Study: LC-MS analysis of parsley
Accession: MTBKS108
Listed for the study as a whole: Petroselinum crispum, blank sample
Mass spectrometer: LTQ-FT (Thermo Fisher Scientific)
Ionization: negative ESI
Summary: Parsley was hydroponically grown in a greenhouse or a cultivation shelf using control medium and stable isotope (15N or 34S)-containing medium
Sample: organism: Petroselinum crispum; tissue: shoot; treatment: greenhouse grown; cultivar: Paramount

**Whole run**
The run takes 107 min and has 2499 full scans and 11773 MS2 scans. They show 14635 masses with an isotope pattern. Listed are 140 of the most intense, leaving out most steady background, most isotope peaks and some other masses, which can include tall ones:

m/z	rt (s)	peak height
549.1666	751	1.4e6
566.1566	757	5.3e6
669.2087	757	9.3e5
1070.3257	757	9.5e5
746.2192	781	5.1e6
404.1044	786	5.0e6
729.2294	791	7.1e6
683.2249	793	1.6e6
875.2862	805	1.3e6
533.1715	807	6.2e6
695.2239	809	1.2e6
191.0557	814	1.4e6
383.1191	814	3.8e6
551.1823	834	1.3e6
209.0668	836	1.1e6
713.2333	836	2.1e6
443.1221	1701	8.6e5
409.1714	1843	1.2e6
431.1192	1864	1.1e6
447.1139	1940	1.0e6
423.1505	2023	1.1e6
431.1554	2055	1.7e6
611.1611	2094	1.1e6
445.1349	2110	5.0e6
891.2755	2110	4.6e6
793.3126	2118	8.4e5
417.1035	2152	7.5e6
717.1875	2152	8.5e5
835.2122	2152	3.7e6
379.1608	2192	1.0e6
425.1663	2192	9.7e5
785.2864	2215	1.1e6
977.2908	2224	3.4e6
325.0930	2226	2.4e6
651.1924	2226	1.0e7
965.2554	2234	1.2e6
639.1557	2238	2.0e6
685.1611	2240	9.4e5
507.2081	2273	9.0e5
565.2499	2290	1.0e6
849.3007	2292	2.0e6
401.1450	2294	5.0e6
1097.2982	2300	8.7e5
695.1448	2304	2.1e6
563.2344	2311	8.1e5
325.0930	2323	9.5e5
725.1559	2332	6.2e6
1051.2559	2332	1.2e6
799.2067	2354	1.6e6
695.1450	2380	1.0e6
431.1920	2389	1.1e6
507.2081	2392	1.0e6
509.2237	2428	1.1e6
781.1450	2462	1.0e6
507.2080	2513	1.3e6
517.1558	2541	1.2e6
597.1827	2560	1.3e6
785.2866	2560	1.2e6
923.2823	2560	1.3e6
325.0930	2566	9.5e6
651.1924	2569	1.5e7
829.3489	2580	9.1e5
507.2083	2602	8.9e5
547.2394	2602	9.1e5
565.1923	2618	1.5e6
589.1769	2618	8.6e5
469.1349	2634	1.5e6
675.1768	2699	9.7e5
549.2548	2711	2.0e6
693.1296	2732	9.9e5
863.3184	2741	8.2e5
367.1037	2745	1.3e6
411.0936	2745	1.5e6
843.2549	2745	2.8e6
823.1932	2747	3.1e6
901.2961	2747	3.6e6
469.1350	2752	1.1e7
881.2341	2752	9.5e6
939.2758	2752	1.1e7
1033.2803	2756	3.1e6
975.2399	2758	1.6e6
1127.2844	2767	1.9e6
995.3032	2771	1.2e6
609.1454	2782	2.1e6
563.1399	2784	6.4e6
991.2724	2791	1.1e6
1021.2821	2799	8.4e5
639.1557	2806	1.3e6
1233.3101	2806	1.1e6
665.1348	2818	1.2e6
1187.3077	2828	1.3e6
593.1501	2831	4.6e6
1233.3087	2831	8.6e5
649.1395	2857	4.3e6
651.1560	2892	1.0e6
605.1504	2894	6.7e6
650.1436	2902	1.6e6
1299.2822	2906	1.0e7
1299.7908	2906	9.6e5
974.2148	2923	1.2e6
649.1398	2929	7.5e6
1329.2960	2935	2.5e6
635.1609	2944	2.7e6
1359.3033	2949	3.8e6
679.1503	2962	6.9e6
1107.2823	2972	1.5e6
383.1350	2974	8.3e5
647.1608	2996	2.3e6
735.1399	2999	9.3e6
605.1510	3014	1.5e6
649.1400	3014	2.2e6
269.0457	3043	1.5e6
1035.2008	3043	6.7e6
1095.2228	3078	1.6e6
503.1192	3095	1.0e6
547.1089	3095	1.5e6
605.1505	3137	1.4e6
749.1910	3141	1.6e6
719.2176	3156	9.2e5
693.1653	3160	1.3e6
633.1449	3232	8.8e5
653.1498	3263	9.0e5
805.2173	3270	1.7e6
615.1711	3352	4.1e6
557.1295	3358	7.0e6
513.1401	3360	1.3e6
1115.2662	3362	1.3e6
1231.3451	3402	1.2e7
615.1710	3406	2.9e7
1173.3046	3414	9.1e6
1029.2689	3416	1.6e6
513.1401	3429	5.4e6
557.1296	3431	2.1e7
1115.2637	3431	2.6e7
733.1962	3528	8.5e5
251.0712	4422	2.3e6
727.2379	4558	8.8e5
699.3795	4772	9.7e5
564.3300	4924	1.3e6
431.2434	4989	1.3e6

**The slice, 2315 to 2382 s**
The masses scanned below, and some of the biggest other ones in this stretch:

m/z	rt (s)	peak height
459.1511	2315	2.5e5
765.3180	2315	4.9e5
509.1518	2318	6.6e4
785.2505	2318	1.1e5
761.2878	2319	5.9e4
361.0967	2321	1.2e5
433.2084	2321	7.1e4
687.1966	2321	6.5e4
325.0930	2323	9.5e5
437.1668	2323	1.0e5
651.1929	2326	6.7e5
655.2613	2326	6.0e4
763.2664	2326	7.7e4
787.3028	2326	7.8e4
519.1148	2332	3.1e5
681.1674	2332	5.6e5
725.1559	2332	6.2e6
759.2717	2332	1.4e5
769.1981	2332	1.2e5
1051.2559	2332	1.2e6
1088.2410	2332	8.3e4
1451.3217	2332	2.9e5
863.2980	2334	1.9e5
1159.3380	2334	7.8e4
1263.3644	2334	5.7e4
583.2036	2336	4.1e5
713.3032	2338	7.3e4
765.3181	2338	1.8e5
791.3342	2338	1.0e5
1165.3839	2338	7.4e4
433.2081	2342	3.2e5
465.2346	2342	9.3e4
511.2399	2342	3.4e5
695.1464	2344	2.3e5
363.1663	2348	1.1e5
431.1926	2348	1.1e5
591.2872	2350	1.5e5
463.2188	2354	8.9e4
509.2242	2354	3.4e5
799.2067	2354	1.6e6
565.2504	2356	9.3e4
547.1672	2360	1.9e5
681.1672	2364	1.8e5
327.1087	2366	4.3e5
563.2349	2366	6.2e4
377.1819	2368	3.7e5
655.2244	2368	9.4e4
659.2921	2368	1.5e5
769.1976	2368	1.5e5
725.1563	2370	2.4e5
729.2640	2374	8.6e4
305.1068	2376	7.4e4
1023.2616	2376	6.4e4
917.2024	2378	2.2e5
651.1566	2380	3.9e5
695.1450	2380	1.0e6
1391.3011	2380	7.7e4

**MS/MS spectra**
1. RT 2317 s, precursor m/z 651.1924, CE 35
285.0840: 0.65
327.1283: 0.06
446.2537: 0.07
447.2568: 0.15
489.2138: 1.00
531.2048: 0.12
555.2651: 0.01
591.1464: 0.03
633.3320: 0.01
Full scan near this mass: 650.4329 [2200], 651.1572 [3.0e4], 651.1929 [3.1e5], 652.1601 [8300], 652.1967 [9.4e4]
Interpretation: Ion formula probably C30H35O16-. A better scan would help confirm this.
Assigned peaks: 489.2138 C26H33O9- loss of C4H2O7; 327.1283 C12H23O10-; 285.0840 C9H17O10-

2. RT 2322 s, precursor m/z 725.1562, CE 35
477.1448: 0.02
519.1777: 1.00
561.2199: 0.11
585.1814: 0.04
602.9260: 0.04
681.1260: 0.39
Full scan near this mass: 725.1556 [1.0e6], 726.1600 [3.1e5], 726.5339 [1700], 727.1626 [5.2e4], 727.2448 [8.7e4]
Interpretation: Ion formula probably C31H33O20-. A better scan would help confirm this. Much of the strong signal is not assigned to this ion.

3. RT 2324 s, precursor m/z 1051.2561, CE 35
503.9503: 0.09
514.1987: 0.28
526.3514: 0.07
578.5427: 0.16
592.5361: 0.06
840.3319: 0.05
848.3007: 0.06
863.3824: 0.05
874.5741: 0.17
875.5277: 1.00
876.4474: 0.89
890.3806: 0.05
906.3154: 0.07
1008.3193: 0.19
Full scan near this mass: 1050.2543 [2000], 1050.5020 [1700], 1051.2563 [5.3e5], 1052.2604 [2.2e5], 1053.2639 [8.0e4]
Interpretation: Ion formula probably C46H51O28-. A better scan would help confirm this. Much of the strong signal is not assigned to this ion.

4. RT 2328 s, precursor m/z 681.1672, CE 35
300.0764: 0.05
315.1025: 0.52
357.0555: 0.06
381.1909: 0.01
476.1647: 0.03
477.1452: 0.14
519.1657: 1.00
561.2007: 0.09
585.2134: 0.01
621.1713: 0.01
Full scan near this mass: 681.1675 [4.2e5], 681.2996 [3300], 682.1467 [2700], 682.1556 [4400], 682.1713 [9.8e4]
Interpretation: Ion formula probably C30H33O18-. A better scan would help confirm this.
Assigned peaks: 315.1025 C21H15O3-

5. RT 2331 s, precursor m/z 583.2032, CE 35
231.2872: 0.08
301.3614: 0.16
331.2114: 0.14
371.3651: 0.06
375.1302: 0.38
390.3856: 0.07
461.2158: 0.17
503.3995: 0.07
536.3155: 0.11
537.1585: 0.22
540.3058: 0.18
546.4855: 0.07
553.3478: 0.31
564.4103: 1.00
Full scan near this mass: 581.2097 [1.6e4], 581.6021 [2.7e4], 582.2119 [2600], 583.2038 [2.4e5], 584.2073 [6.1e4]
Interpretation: Ion formula probably C27H35O14-. Much of the strong signal is not assigned to this ion.

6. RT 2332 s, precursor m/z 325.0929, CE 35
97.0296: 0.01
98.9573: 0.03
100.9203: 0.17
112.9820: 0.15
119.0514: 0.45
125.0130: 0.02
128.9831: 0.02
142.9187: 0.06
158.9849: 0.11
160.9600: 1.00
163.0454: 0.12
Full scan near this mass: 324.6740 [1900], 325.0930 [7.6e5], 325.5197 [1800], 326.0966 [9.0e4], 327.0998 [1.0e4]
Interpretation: Ion formula probably C15H17O8-. A better scan would help confirm this. Much of the strong signal is not assigned to this ion.

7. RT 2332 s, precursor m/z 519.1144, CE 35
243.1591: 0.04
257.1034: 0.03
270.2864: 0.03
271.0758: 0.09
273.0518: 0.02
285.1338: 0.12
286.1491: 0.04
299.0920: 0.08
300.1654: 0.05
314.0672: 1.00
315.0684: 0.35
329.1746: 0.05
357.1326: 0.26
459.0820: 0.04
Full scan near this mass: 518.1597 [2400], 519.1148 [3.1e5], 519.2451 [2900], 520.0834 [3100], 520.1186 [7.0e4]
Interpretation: Ion formula probably C24H23O13-. A better scan would help confirm this.

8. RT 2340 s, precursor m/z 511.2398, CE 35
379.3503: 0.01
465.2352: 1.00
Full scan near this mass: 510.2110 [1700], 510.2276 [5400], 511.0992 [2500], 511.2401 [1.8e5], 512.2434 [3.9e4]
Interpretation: Ion formula probably C22H39O13-.
Assigned peaks: 465.2352 C21H37O11- loss of CH2O2

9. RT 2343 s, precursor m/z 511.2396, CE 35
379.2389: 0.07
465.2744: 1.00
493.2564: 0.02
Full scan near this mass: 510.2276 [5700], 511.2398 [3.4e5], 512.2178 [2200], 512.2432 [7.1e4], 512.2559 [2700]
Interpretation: Ion formula probably C22H39O13-. A better scan would help confirm this. Much of the strong signal is not assigned to this ion.

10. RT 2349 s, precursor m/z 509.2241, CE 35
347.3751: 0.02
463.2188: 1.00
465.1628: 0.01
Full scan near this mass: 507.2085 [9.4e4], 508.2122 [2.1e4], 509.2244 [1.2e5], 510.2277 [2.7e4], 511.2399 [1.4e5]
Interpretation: The ion is C22H37O13-.
Assigned peaks: 463.2188 C21H35O11- loss of CH2O2

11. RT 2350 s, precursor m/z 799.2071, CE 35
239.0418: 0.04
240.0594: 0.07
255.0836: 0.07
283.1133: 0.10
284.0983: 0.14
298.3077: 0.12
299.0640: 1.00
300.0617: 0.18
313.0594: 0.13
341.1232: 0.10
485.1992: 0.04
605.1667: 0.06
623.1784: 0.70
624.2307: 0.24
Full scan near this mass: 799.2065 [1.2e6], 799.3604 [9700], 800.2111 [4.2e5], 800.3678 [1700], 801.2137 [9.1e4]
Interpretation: Ion formula probably C38H39O19-. A better scan would help confirm this.

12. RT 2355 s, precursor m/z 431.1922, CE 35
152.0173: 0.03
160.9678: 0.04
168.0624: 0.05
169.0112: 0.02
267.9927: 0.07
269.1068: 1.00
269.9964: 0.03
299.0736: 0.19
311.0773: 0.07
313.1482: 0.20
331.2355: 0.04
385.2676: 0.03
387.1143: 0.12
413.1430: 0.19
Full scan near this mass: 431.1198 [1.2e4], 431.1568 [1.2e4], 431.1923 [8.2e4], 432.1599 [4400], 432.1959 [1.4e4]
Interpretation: Ion formula probably C20H31O10-. A better scan would help confirm this. Much of the strong signal is not assigned to this ion.

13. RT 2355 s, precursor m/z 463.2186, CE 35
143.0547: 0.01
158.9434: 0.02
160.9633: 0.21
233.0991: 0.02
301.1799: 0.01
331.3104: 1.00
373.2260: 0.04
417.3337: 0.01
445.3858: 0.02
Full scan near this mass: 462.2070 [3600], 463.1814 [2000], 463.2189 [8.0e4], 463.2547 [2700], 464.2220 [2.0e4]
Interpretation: Comes out with scan 10, which has this ion among its fragments, so it may be a piece formed before the scan. From this scan alone: Ion formula probably C21H35O11-. Possibly formed in the source. Much of the strong signal is not assigned to this ion.

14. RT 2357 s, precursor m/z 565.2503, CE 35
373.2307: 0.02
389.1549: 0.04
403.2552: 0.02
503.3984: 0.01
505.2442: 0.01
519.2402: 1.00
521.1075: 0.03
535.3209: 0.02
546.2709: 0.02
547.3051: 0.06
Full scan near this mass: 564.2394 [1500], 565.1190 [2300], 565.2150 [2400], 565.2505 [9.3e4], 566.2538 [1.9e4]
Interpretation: Candidate ion formulas, none certain: C33H36F3N2OS- 0.49.

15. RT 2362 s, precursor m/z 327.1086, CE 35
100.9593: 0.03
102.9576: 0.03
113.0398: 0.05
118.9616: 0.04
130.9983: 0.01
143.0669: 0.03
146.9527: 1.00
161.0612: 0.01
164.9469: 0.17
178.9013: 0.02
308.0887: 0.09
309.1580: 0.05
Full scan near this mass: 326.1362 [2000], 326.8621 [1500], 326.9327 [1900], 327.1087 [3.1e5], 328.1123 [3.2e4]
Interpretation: Ion formula probably C15H19O8-. A better scan would help confirm this. Much of the strong signal is not assigned to this ion.

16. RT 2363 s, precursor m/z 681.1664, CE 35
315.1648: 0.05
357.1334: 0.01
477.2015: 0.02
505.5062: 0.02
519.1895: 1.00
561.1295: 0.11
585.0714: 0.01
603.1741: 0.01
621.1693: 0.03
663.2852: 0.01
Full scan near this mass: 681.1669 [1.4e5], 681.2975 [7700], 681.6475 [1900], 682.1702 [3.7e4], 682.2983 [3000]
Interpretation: Ion formula probably C30H33O18-. A better scan would help confirm this.
Assigned peaks: 519.1895 C26H31O11- loss of C4H2O7

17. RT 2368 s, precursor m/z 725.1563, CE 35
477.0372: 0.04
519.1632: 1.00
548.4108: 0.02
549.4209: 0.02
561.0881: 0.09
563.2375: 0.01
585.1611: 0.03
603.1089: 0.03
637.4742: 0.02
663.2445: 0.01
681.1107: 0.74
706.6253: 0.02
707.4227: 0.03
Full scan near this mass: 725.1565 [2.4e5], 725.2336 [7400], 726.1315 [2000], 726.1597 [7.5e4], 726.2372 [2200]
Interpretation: Ion formula probably C31H33O20-. A better scan would help confirm this.

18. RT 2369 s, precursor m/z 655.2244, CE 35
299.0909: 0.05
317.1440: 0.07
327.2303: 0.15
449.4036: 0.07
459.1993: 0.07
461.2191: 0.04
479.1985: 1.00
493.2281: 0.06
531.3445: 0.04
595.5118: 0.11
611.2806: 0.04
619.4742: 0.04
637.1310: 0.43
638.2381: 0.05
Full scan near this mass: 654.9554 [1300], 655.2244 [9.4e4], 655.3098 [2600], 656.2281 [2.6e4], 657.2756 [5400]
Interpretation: Ion formula probably C30H39O16-.

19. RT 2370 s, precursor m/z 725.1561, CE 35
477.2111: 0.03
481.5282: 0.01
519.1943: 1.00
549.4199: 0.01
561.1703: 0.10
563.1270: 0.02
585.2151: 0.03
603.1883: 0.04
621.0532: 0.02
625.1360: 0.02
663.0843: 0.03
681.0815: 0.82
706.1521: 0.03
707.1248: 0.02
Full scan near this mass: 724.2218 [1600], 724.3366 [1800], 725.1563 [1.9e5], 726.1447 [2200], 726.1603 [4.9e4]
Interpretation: Ion formula probably C31H33O20-. A better scan would help confirm this. Much of the strong signal is not assigned to this ion.

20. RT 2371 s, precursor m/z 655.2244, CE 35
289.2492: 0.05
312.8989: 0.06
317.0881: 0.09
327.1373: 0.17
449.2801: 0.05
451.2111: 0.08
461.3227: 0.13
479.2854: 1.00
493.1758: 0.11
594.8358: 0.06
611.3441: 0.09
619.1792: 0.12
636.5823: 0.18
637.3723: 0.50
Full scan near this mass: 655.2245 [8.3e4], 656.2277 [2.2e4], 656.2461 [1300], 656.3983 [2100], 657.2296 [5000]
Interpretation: Ion formula probably C30H39O16-. A better scan would help confirm this. Much of the strong signal is not assigned to this ion.

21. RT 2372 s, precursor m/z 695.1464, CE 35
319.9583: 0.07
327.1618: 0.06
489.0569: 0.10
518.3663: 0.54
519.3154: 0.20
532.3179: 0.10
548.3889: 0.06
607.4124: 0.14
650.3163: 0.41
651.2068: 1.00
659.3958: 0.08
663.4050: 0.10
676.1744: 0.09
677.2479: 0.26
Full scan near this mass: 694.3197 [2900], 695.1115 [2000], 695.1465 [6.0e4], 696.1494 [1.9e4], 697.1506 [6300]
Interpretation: Ion formula probably C30H31O19-. A better scan would help confirm this. Much of the strong signal is not assigned to this ion.

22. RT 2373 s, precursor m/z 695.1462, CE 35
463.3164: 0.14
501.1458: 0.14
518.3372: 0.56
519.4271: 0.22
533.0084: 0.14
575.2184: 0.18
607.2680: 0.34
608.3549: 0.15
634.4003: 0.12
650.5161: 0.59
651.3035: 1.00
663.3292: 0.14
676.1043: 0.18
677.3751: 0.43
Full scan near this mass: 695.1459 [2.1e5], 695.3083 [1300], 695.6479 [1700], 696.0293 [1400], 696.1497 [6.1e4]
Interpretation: Ion formula probably C30H31O19-. Much of the strong signal is not assigned to this ion.

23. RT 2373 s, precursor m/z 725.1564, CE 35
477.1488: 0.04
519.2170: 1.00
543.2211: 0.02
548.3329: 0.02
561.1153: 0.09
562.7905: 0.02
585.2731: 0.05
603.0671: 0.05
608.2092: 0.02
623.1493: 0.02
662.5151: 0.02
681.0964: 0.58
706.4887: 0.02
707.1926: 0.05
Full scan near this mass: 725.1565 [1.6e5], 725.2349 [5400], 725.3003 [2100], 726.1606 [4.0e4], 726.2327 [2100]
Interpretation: Ion formula probably C31H33O20-. A better scan would help confirm this. Much of the strong signal is not assigned to this ion.

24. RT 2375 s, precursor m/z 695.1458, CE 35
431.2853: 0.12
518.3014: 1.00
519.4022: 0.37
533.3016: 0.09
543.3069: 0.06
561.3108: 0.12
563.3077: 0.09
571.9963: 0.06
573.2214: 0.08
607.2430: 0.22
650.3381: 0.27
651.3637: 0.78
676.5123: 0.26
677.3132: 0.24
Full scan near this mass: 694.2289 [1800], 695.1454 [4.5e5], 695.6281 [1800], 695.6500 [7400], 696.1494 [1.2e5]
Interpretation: Ion formula probably C30H31O19-. A better scan would help confirm this. Much of the strong signal is not assigned to this ion.

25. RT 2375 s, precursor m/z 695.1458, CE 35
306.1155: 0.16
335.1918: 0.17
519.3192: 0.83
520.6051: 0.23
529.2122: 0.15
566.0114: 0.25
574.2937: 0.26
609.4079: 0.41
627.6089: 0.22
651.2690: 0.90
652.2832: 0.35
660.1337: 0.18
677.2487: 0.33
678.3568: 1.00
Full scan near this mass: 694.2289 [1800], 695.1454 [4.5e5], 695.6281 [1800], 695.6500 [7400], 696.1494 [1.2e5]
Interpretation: Ion formula probably C30H31O19-. A better scan would help confirm this. Much of the strong signal is not assigned to this ion.

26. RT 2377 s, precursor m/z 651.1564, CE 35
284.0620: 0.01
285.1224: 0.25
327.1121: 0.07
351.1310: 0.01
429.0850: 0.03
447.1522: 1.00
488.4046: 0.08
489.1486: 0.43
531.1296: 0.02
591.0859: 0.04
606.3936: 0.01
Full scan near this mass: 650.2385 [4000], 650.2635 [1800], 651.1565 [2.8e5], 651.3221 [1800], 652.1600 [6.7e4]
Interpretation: Ion formula probably C29H31O17-.

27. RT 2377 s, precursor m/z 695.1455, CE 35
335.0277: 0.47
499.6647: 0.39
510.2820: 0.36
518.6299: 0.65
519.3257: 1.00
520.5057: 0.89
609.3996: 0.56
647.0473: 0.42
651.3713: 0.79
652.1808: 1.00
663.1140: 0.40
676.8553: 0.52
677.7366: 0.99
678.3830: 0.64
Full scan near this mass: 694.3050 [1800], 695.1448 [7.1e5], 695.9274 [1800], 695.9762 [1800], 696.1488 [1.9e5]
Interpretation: Ion formula probably C30H31O19-. A better scan would help confirm this. Much of the strong signal is not assigned to this ion.

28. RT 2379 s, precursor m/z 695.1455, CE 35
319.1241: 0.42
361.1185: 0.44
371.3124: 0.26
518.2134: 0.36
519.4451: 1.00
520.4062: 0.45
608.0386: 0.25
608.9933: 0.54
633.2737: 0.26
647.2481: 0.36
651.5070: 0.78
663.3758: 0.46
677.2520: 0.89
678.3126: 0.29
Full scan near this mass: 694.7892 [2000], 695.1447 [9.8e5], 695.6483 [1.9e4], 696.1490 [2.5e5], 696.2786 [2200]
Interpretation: Ion formula probably C30H31O19-. A better scan would help confirm this. Much of the strong signal is not assigned to this ion.

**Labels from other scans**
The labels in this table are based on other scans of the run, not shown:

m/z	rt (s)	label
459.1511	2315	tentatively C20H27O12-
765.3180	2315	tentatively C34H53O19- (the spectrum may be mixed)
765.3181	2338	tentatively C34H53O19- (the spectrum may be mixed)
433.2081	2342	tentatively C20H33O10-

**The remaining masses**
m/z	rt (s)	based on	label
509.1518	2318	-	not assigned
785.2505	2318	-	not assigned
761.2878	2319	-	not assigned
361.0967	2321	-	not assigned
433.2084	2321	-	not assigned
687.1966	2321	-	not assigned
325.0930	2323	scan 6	tentatively C15H17O8- (the spectrum may be mixed)
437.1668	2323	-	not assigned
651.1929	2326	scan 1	tentatively C30H35O16-
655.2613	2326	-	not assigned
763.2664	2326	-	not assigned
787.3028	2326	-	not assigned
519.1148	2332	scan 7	tentatively C24H23O13-
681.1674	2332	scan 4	tentatively C30H33O18-
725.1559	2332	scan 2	tentatively C31H33O20- (the spectrum may be mixed)
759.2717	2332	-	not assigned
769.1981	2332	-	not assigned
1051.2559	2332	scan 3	tentatively C46H51O28- (the spectrum may be mixed)
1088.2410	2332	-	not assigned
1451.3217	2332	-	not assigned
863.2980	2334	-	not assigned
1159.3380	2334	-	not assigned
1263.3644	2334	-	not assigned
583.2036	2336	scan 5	tentatively C27H35O14- (the spectrum may be mixed)
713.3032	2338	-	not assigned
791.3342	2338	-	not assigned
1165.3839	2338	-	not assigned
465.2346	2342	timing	probably an in-source fragment of the molecule that gives 511.2399 (tentatively C22H39O13-)
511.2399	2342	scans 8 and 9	tentatively C22H39O13-
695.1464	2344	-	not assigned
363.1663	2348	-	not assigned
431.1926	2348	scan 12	tentatively C20H31O10- (the spectrum may be mixed)
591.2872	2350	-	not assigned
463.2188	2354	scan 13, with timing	C21H35O11-, probably an in-source fragment of the molecule that gives 509.2242 (C22H37O13-)
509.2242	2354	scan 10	C22H37O13-
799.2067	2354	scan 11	tentatively C38H39O19-
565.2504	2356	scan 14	not assigned
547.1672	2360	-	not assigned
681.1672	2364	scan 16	tentatively C30H33O18-
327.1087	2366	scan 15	tentatively C15H19O8- (the spectrum may be mixed)
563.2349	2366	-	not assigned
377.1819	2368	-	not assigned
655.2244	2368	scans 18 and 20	tentatively C30H39O16-
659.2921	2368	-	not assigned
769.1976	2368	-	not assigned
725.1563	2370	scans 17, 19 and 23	tentatively C31H33O20-
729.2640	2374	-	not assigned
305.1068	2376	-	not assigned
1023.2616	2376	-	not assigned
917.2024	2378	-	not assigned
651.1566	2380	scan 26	tentatively C29H31O17-
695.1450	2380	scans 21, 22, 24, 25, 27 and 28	tentatively C30H31O19- (the spectrum may be mixed)
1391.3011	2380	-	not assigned